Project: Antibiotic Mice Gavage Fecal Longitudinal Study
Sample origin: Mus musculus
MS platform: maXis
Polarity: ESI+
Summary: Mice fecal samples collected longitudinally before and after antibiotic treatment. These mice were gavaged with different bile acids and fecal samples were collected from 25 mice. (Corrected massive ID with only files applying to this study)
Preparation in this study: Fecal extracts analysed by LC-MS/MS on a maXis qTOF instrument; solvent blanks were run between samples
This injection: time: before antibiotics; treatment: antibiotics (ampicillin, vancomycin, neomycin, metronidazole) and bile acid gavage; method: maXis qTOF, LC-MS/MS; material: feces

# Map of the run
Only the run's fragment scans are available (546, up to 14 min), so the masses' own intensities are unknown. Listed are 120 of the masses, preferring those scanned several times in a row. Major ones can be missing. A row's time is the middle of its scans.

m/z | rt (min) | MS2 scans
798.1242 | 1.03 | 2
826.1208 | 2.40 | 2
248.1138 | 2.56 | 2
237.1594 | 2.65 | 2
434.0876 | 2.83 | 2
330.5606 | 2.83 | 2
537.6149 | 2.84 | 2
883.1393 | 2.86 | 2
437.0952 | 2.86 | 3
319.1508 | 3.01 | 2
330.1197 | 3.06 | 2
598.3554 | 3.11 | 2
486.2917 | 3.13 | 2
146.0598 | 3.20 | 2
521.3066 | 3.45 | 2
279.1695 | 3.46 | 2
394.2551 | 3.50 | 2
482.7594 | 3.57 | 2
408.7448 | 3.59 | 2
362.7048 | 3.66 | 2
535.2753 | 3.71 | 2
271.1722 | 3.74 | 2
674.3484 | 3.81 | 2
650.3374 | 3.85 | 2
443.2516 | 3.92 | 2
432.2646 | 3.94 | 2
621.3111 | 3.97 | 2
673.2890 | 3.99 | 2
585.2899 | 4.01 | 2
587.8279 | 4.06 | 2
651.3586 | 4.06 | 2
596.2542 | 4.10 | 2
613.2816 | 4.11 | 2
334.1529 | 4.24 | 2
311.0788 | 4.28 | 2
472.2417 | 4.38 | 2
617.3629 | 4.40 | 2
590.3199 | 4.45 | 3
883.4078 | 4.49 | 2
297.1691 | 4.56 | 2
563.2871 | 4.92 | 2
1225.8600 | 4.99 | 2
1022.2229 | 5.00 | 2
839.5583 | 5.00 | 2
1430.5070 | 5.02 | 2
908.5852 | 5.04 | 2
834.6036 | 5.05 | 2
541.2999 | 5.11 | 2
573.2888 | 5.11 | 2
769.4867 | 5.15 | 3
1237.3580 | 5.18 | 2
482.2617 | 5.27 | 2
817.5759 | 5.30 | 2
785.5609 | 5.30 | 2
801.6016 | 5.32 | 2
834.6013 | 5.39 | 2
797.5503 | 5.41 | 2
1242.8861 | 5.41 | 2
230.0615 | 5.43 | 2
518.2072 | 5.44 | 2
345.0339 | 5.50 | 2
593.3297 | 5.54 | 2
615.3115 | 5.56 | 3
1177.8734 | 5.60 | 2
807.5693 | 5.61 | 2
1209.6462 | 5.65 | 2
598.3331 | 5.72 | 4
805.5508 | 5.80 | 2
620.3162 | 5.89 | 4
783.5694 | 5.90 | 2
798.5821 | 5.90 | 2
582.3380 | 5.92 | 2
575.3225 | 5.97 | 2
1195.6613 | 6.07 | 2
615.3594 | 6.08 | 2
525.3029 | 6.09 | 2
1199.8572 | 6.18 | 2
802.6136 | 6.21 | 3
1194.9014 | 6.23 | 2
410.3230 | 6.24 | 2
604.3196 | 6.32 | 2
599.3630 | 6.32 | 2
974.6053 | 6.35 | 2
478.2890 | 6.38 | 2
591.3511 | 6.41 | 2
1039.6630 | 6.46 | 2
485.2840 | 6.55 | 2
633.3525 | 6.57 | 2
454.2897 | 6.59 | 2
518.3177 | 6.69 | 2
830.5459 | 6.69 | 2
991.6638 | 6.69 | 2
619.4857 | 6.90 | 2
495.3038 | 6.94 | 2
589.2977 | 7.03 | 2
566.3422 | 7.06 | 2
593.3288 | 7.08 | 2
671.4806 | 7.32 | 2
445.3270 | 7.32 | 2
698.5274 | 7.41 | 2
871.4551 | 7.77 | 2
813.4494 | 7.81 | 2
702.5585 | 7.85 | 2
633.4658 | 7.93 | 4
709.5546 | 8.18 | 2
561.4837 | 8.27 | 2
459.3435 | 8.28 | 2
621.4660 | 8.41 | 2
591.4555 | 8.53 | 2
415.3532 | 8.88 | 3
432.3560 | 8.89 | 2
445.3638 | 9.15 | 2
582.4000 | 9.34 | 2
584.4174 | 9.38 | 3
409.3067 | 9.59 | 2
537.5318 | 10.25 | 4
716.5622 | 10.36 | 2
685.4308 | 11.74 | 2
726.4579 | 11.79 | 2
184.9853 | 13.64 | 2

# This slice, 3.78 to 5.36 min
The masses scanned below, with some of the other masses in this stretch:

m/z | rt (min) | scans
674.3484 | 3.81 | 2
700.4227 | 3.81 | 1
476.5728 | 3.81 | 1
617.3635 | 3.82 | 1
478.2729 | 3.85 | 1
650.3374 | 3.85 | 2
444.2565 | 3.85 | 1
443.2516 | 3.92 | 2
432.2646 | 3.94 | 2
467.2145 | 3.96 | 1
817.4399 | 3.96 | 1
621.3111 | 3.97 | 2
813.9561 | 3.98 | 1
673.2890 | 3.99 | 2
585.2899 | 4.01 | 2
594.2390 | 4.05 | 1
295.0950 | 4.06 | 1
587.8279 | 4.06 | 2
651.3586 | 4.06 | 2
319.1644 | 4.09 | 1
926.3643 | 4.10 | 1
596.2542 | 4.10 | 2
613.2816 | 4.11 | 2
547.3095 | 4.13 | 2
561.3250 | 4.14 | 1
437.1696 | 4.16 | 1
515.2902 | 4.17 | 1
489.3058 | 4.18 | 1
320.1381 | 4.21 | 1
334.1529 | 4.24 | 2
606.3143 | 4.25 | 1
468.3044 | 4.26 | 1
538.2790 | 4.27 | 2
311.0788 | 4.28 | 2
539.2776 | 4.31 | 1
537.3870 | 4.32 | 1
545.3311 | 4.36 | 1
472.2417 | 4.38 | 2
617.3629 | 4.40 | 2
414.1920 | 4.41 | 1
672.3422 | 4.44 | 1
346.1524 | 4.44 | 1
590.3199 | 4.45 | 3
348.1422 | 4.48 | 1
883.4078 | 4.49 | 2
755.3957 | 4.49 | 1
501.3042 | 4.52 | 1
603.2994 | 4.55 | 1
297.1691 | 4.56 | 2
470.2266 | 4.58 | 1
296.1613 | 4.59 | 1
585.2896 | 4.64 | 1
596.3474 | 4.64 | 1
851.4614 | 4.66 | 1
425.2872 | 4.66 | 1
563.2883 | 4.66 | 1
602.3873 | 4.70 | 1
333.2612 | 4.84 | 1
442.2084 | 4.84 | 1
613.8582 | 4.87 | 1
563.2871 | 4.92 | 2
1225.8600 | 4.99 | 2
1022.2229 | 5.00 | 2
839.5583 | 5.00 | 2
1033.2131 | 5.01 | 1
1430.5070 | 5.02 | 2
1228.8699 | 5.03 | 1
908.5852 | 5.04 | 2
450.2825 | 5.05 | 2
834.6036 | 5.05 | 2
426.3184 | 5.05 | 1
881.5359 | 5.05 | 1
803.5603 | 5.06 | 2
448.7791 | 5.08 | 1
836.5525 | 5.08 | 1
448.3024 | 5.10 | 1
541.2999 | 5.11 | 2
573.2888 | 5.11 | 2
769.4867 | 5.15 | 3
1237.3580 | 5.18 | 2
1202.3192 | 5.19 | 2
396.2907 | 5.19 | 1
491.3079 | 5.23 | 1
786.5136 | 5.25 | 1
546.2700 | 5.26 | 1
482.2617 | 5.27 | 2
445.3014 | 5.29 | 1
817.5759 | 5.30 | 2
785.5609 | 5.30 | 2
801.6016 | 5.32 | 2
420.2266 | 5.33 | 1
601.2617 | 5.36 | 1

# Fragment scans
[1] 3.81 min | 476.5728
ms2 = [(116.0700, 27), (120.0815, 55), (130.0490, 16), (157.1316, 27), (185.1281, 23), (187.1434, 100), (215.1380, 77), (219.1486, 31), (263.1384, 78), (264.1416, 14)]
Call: By mass alone: 130.0490 C5H8NO3+, 120.0815 C8H10N+, 116.0700 C5H10NO2+. Often a marker: 120.0815 (phenylalanine immonium); isomers are possible.

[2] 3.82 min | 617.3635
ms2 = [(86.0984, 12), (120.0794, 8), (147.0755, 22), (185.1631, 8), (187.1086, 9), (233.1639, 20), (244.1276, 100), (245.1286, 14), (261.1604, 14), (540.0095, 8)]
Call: Ion C31H49N6O7+, likely [M+H]+ of C31H48N6O7; structure open. Likely class: Polypeptides. A better scan would help confirm this.
Peaks:
- 147.0755 C5H11N2O3+
- 187.1086 C8H15N2O3+
- 233.1639 C14H21N2O+
- 261.1604 C15H21N2O2+

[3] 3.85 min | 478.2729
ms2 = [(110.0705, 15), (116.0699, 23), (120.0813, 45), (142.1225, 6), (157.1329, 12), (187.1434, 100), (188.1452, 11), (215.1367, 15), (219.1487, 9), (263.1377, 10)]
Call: By mass alone: 120.0813 C8H10N+, 116.0699 C5H10NO2+, 110.0705 C5H8N3+. Often a marker: 120.0813 (phenylalanine immonium); isomers are possible.

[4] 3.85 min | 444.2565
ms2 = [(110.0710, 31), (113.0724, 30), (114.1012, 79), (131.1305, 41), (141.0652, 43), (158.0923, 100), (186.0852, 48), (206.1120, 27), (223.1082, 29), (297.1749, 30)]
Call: By mass alone: 141.0652 C6H9N2O2+.

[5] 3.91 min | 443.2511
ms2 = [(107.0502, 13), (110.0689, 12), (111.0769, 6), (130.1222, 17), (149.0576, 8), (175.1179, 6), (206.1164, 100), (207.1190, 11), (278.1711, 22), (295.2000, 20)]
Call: Tentative composition C25H35N2O5+. A better scan would help confirm this.
Possible structures for C25H34N2O5 [M+H]+ (probability):
- O=C(CCc1ccc(O)cc1)NCCCN(CCCCO)C(=O)CCc1ccc(O)cc1 (in silico) 11%
- none of these 89%
Peaks:
- 130.1222 C7H16NO+
- 206.1164 C12H16NO2+
- 295.2000 C16H27N2O3+

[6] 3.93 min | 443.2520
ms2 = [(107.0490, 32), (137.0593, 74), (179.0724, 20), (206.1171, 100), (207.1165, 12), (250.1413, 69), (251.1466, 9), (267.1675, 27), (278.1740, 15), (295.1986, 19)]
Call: Ion C25H35N2O5+, likely [M+H]+ of C25H34N2O5; structure open. A better scan would help confirm this.
Possible structures for C25H34N2O5 [M+H]+ (probability):
- O=C(CCc1ccc(O)cc1)NCCCN(CCCCO)C(=O)CCc1ccc(O)cc1 (in silico) 11%
- none of these 89%
Peaks:
- 107.0490 C7H7O+
- 137.0593 C8H9O2+
- 179.0724 C13H9N+•
- 206.1171 C12H16NO2+
- 207.1165 C16H15+
- 278.1740 C16H24NO3+

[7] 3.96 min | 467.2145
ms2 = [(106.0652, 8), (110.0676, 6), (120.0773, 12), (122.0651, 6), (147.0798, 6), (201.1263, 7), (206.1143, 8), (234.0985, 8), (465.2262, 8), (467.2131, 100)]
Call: Ion C24H32N2NaO6+, likely [M+Na]+ of C24H32N2O6; structure open. Another ion of the same compound would help confirm this.
Peaks:
- 106.0652 C7H8N+
- 120.0773 C6H11NNa+
- 147.0798 C10H11O+
- 201.1263 C14H17O+
- 206.1143 C10H17NNaO2+
- 467.2131 precursor

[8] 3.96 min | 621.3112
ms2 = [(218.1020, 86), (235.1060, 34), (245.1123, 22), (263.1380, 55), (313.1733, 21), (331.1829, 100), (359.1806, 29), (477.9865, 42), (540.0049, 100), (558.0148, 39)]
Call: Unknown.

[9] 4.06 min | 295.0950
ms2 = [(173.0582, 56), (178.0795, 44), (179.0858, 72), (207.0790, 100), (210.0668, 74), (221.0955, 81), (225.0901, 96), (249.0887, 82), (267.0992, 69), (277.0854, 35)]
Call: Composition C18H15O4+; not identified further.

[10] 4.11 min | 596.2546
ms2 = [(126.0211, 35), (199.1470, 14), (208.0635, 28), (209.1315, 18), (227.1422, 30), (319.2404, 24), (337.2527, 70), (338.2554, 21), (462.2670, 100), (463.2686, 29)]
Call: Tentatively 3-Sulfocholyltaurine, CC(CCC(=O)NCCS(=O)(=O)O)C1CCC2C3C(O)CC4CC(OS(=O)(=O)O)CCC4(C)C3CC(O)C12C or a related isomer (C26H45NO10S2, [M+H]+).
Possible structures for C26H45NO10S2 [M+H]+ (probability):
- 3-Sulfocholyltaurine, CC(CCC(=O)NCCS(=O)(=O)O)C1CCC2C3C(O)CC4CC(OS(=O)(=O)O)CCC4(C)C3CC(O)C12C 40%
- CC(CCC(=O)NCCS(=O)(=O)O)C1CCC2C3C(OS(=O)(=O)O)CC4CC(O)CCC4(C)C3CC(O)C12C 13%
- CC(CCC(=O)NCCS(=O)(=O)O)C1CCC2C3C(OS(=O)(=O)O)C(O)C4CC(O)CCC4(C)C3CCC12C 6%
- none of these 41%
Peaks:
- 126.0211 C2H8NO3S+
- 199.1470 C15H19+
- 208.0635 C7H14NO4S+
- 209.1315 C16H17+
- 227.1422 C16H19O+
- 319.2404 C24H31+
- 337.2527 C24H33O+

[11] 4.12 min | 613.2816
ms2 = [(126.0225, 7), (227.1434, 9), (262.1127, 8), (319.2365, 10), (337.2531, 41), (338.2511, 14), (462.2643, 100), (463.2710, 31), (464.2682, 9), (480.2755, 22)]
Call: Appears at about the same time as scan 10, and together they fit one molecule, C26H45NO10S2, as [M+H]+ there and [M+NH4]+ here. Tentatively 3-Sulfocholyltaurine, CC(CCC(=O)NCCS(=O)(=O)O)C1CCC2C3C(O)CC4CC(OS(=O)(=O)O)CCC4(C)C3CC(O)C12C or a related isomer (C26H45NO10S2, [M+NH4]+).
Possible structures for C26H45NO10S2 [M+NH4]+ (probability):
- 3-Sulfocholyltaurine, CC(CCC(=O)NCCS(=O)(=O)O)C1CCC2C3C(O)CC4CC(OS(=O)(=O)O)CCC4(C)C3CC(O)C12C 27%
- CC(CCC(=O)NCCS(=O)(=O)O)C1CCC2C3C(OS(=O)(=O)O)CC4CC(O)CCC4(C)C3CC(O)C12C 14%
- CC(CCC(=O)NCCS(=O)(=O)O)C1CCC2C3C(O)CC4CC(O)CCC4(C)C3CC(OS(=O)(=O)O)C12C (in silico) 3%
- none of these 56%
Peaks:
- 126.0225 C2H8NO3S+
- 227.1434 C16H19O+
- 319.2365 C19H31N2O2+
- 463.2710 C23H43O7S+

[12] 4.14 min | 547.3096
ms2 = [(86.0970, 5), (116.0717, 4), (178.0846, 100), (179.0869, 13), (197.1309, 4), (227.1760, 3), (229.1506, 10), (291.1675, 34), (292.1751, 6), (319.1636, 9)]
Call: Ion C28H43N4O7+, likely [M+H]+ of C28H42N4O7; structure open.
Peaks:
- 86.0970 C5H12N+
- 178.0846 C8H10N4O+•
- 292.1751 C13H26NO6+
- 319.1636 C17H23N2O4+

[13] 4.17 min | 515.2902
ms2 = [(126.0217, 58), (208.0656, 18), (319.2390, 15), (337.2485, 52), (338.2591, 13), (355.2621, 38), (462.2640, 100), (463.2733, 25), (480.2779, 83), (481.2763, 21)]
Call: No annotation.

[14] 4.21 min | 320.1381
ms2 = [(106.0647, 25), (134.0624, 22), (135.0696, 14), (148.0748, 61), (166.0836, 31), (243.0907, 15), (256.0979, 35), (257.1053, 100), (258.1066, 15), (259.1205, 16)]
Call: Composition C19H18N3O2+; not identified further. A better scan would help confirm this.

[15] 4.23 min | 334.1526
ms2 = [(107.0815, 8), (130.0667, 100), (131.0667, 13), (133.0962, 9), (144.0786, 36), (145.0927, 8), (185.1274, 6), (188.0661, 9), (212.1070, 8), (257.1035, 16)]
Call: Composition C20H20N3O2+; not identified further. A better scan would help confirm this. Some main peaks are unassigned, so the spectrum may be mixed.

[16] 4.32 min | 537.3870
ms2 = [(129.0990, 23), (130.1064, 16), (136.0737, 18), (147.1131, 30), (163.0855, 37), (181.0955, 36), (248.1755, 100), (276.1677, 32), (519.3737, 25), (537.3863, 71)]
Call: No confident match or formula.

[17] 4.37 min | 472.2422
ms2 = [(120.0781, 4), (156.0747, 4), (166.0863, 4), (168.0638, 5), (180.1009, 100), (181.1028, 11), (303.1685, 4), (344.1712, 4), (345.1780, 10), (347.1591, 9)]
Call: Tentative composition C25H34N3O6+. Another ion of the same compound would help confirm this.
Peaks:
- 166.0863 C9H12NO2+
- 180.1009 C10H14NO2+
- 303.1685 C17H23N2O3+
- 347.1591 C18H23N2O5+

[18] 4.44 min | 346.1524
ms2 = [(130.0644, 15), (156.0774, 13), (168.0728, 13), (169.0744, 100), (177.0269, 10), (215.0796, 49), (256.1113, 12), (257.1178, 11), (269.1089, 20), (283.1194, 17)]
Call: Tentative composition C21H20N3O2+. A better scan would help confirm this.

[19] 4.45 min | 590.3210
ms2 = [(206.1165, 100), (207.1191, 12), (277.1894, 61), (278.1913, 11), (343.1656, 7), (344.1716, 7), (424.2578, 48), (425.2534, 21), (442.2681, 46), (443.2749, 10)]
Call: Tentative composition C34H44N3O6+.
Possible structures for C34H43N3O6 [M+H]+ (probability):
- O=C(CCc1ccc(O)cc1)NCCCCN(CCCNC(=O)CCc1ccc(O)cc1)C(=O)CCc1ccc(O)cc1 (in silico) 14%
- none of these 86%
Peaks:
- 206.1165 C12H16NO2+
- 277.1894 C16H25N2O2+
- 343.1656 C19H23N2O4+
- 424.2578 C25H34N3O3+
- 442.2681 C25H36N3O4+

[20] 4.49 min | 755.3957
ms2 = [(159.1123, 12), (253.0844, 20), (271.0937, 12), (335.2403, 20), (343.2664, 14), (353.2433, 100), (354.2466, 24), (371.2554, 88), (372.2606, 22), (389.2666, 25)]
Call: Unknown.

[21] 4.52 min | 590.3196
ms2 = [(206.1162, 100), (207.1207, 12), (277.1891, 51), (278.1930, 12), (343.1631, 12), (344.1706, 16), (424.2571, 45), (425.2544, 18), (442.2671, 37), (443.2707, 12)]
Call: Tentative composition C34H44N3O6+.
Possible structures for C34H43N3O6 [M+H]+ (probability):
- O=C(CCc1ccc(O)cc1)NCCCCN(CCCNC(=O)CCc1ccc(O)cc1)C(=O)CCc1ccc(O)cc1 (in silico) 14%
- none of these 86%
Peaks:
- 206.1162 C12H16NO2+
- 277.1891 C16H25N2O2+
- 343.1631 C19H23N2O4+
- 344.1706 C19H24N2O4+•
- 424.2571 C25H34N3O3+
- 425.2544 C26H35NO4+•
- 442.2671 C25H36N3O4+

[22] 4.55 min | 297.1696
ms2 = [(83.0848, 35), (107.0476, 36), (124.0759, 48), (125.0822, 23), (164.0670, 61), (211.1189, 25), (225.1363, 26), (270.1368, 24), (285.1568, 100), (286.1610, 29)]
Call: By mass alone: 124.0759 C7H10NO+, 83.0848 C6H11+.

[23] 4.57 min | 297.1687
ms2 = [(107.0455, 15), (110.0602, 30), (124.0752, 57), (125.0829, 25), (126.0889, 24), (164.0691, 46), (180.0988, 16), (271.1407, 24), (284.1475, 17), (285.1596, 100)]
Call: By mass alone: 110.0602 C6H8NO+.

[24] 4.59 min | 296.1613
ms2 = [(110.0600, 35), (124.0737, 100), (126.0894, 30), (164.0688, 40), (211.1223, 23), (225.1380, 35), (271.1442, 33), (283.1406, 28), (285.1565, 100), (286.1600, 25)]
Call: Not annotated.

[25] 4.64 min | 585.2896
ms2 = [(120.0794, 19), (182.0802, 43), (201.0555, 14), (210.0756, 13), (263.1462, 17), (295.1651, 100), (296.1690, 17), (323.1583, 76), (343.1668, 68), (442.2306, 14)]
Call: Ion C30H41N4O8+, likely [M+H]+ of C30H40N4O8; structure open. A better scan would help confirm this.
Peaks:
- 182.0802 C9H12NO3+
- 201.0555 C12H9O3+
- 210.0756 C10H12NO4+
- 295.1651 C15H23N2O4+
- 323.1583 C16H23N2O5+

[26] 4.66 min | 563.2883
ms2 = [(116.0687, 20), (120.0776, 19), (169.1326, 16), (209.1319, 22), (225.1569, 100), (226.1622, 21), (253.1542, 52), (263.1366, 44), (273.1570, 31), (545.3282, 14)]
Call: Tentative composition C28H43N4O6S+.
Peaks:
- 169.1326 C9H17N2O+
- 253.1542 C13H21N2O3+

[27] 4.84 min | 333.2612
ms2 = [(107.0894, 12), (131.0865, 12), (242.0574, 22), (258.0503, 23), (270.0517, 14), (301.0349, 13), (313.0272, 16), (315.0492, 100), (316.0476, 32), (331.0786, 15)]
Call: Not annotated.

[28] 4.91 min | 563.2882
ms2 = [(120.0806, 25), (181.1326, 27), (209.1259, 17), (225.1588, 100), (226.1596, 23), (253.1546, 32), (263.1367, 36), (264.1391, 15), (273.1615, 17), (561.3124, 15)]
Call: Tentative composition C28H43N4O6S+.
Peaks:
- 120.0806 C8H10N+
- 181.1326 C10H17N2O+
- 225.1588 C12H21N2O2+
- 253.1546 C13H21N2O3+
- 273.1615 C13H25N2O2S+

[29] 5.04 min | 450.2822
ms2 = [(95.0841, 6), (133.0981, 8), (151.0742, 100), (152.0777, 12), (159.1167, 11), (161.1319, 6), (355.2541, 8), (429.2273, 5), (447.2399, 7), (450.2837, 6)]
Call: By mass alone: 161.1319 C12H17+, 159.1167 C12H15+.

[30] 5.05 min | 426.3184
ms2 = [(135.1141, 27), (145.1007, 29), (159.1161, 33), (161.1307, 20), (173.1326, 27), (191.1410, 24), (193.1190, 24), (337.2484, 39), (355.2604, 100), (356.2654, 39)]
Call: Tentatively Muricholic acid, CC(CCC(=O)O)C1CCC2C3C(O)C(O)C4CC(O)CCC4(C)C3CCC12C or a related isomer (C24H40O5, [M+NH4]+). Some main peaks are unassigned, so the spectrum may be mixed.

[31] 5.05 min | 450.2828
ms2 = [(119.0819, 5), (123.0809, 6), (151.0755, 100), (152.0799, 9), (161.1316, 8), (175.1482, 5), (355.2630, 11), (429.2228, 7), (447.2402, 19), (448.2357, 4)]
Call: Tentative composition C25H40NO6+.
Peaks:
- 123.0809 C8H11O+
- 151.0755 C9H11O2+
- 161.1316 C12H17+
- 175.1482 C13H19+
- 355.2630 C24H35O2+ (CH5NO4 lost)

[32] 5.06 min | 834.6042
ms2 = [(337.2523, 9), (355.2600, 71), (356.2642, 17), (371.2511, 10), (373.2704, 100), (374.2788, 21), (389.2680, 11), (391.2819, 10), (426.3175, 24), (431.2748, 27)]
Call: Comes out with scan 30, and the two masses fit one molecule, C24H40O5, as [M+NH4]+ there and [2M+NH4]+ here. The ion is then C48H84NO10+.

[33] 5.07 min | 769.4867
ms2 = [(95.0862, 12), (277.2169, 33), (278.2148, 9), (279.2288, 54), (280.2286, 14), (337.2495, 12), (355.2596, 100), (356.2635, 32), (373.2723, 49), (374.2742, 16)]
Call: By mass alone: 95.0862 C7H11+.

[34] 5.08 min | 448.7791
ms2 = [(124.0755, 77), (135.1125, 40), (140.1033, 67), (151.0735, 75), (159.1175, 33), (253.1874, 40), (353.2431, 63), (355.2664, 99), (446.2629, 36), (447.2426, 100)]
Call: By mass alone: 159.1175 C12H15+, 135.1125 C5H15N2O2+.

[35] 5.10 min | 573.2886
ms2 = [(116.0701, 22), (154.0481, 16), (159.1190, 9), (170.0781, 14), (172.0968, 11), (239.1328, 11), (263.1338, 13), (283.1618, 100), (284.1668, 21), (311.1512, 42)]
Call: Tentative composition C29H41N4O8+. A better scan would help confirm this.
Peaks:
- 116.0701 C5H10NO2+
- 154.0481 C5H6N4O2+•
- 172.0968 C8H14NO3+
- 263.1338 C9H19N4O5+
- 283.1618 C9H23N4O6+

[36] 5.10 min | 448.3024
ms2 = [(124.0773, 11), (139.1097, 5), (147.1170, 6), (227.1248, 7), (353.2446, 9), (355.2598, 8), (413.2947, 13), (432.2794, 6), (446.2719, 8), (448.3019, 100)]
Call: Tentative composition C24H43NNaO5+. Another ion of the same compound would help confirm this.

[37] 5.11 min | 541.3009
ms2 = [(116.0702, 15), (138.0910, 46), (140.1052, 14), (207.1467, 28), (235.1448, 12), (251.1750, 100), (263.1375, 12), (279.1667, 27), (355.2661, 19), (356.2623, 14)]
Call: Tentative composition C29H41N4O6+. A better scan would help confirm this.
Peaks:
- 116.0702 C5H10NO2+
- 138.0910 C8H12NO+
- 235.1448 C13H19N2O2+
- 251.1750 C14H23N2O2+
- 263.1375 C14H19N2O3+
- 279.1667 C10H23N4O5+

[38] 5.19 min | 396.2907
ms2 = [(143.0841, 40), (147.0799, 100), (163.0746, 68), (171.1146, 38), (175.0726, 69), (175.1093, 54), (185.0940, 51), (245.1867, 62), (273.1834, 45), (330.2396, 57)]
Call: Unknown.

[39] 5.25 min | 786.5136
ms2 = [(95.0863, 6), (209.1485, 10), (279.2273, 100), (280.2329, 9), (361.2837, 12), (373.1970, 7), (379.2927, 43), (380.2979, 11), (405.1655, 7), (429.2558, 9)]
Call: By mass alone: 95.0863 C7H11+.

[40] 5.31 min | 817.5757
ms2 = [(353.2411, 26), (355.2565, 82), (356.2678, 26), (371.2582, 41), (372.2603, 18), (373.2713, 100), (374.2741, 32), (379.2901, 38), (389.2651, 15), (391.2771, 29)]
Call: Composition C48H81O10+; not identified further. A better scan would help confirm this. Some main peaks are unassigned, so the spectrum may be mixed.

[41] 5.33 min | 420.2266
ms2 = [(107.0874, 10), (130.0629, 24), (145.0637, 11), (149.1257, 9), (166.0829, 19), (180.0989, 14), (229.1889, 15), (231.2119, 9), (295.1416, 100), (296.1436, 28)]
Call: Not annotated.

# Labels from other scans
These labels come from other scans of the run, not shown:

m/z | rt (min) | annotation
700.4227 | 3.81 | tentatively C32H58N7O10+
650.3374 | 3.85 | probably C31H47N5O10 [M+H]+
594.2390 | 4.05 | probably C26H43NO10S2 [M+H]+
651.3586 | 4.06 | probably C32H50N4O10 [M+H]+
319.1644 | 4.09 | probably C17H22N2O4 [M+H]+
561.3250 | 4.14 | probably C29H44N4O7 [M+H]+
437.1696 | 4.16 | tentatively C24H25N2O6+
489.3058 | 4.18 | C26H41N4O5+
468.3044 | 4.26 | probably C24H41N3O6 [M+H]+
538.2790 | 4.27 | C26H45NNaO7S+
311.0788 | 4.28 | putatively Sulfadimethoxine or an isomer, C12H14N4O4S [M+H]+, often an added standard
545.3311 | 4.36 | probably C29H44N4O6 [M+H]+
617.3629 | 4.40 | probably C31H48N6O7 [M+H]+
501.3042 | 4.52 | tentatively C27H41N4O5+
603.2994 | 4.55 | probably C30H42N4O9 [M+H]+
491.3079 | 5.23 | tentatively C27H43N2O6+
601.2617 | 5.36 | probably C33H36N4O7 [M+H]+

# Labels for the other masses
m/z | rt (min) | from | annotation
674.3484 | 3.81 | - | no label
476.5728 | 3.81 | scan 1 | no label
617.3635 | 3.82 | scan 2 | probably C31H48N6O7 [M+H]+
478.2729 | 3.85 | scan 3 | no label
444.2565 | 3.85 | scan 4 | no label
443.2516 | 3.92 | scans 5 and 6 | probably C25H34N2O5 [M+H]+
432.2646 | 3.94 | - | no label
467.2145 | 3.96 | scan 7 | probably C24H32N2O6 [M+Na]+
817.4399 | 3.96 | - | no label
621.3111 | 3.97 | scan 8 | no label
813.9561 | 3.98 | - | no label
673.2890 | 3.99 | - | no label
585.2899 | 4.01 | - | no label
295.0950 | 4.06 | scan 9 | probably C18H15O4+
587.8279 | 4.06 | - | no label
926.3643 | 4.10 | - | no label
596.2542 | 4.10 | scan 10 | tentatively 3-Sulfocholyltaurine or an isomer, C26H45NO10S2 [M+H]+
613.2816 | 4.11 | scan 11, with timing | probably [M+NH4]+ of the molecule that gives 596.2542 (tentatively 3-Sulfocholyltaurine or an isomer)
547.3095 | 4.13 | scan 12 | probably C28H42N4O7 [M+H]+
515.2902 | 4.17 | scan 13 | no label
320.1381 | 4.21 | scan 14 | probably C19H18N3O2+
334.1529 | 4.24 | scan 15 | probably C20H20N3O2+ (the spectrum may be mixed)
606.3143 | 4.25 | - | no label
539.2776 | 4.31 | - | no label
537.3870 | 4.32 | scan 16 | no label
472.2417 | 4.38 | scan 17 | tentatively C25H34N3O6+
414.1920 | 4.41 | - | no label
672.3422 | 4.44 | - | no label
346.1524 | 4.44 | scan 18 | tentatively C21H20N3O2+
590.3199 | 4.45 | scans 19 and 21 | tentatively C34H44N3O6+
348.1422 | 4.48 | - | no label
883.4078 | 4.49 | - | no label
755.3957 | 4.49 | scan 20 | no label
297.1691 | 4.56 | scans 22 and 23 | no label
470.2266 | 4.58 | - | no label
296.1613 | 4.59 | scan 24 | no label
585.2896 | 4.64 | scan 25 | probably C30H40N4O8 [M+H]+
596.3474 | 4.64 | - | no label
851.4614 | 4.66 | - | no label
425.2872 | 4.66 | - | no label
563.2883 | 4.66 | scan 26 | tentatively C28H43N4O6S+
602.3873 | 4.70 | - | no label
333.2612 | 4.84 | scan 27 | no label
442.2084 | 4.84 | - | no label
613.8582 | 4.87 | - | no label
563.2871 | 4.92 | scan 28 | tentatively C28H43N4O6S+
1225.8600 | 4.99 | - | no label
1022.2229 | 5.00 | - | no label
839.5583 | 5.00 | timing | probably [2M+Na]+ of the molecule that gives 426.3184 (tentatively Muricholic acid or an isomer)
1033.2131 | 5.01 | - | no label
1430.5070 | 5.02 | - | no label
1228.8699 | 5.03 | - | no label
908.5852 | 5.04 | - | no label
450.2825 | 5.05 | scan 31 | tentatively C25H40NO6+
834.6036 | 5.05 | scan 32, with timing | probably [2M+NH4]+ of the molecule that gives 426.3184 (tentatively Muricholic acid or an isomer)
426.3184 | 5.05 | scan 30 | tentatively Muricholic acid or an isomer, C24H40O5 [M+NH4]+ (the spectrum may be mixed)
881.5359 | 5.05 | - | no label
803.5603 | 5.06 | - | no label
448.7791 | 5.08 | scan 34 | no label
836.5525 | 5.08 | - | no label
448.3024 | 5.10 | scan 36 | tentatively C24H43NNaO5+
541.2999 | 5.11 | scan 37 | tentatively C29H41N4O6+
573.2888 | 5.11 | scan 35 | tentatively C29H41N4O8+
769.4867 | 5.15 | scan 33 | no label
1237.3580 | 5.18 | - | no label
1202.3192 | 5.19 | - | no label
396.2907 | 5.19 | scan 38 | no label
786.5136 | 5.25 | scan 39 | no label
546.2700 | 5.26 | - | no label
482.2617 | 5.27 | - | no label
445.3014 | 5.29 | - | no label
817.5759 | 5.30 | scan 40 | probably C48H81O10+ (the spectrum may be mixed)
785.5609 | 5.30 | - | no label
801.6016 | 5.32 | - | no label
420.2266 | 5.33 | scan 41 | no label

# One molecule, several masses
- At 4.10 min, 2 masses probably come from one molecule, tentatively 3-Sulfocholyltaurine or an isomer (C26H45NO10S2): 596.2542 [M+H]+ and 613.2816 [M+NH4]+.
- At 5.05 min, 3 masses probably come from one molecule, tentatively Muricholic acid or an isomer (C24H40O5): 426.3184 [M+NH4]+, 839.5583 [2M+Na]+ and 834.6036 [2M+NH4]+.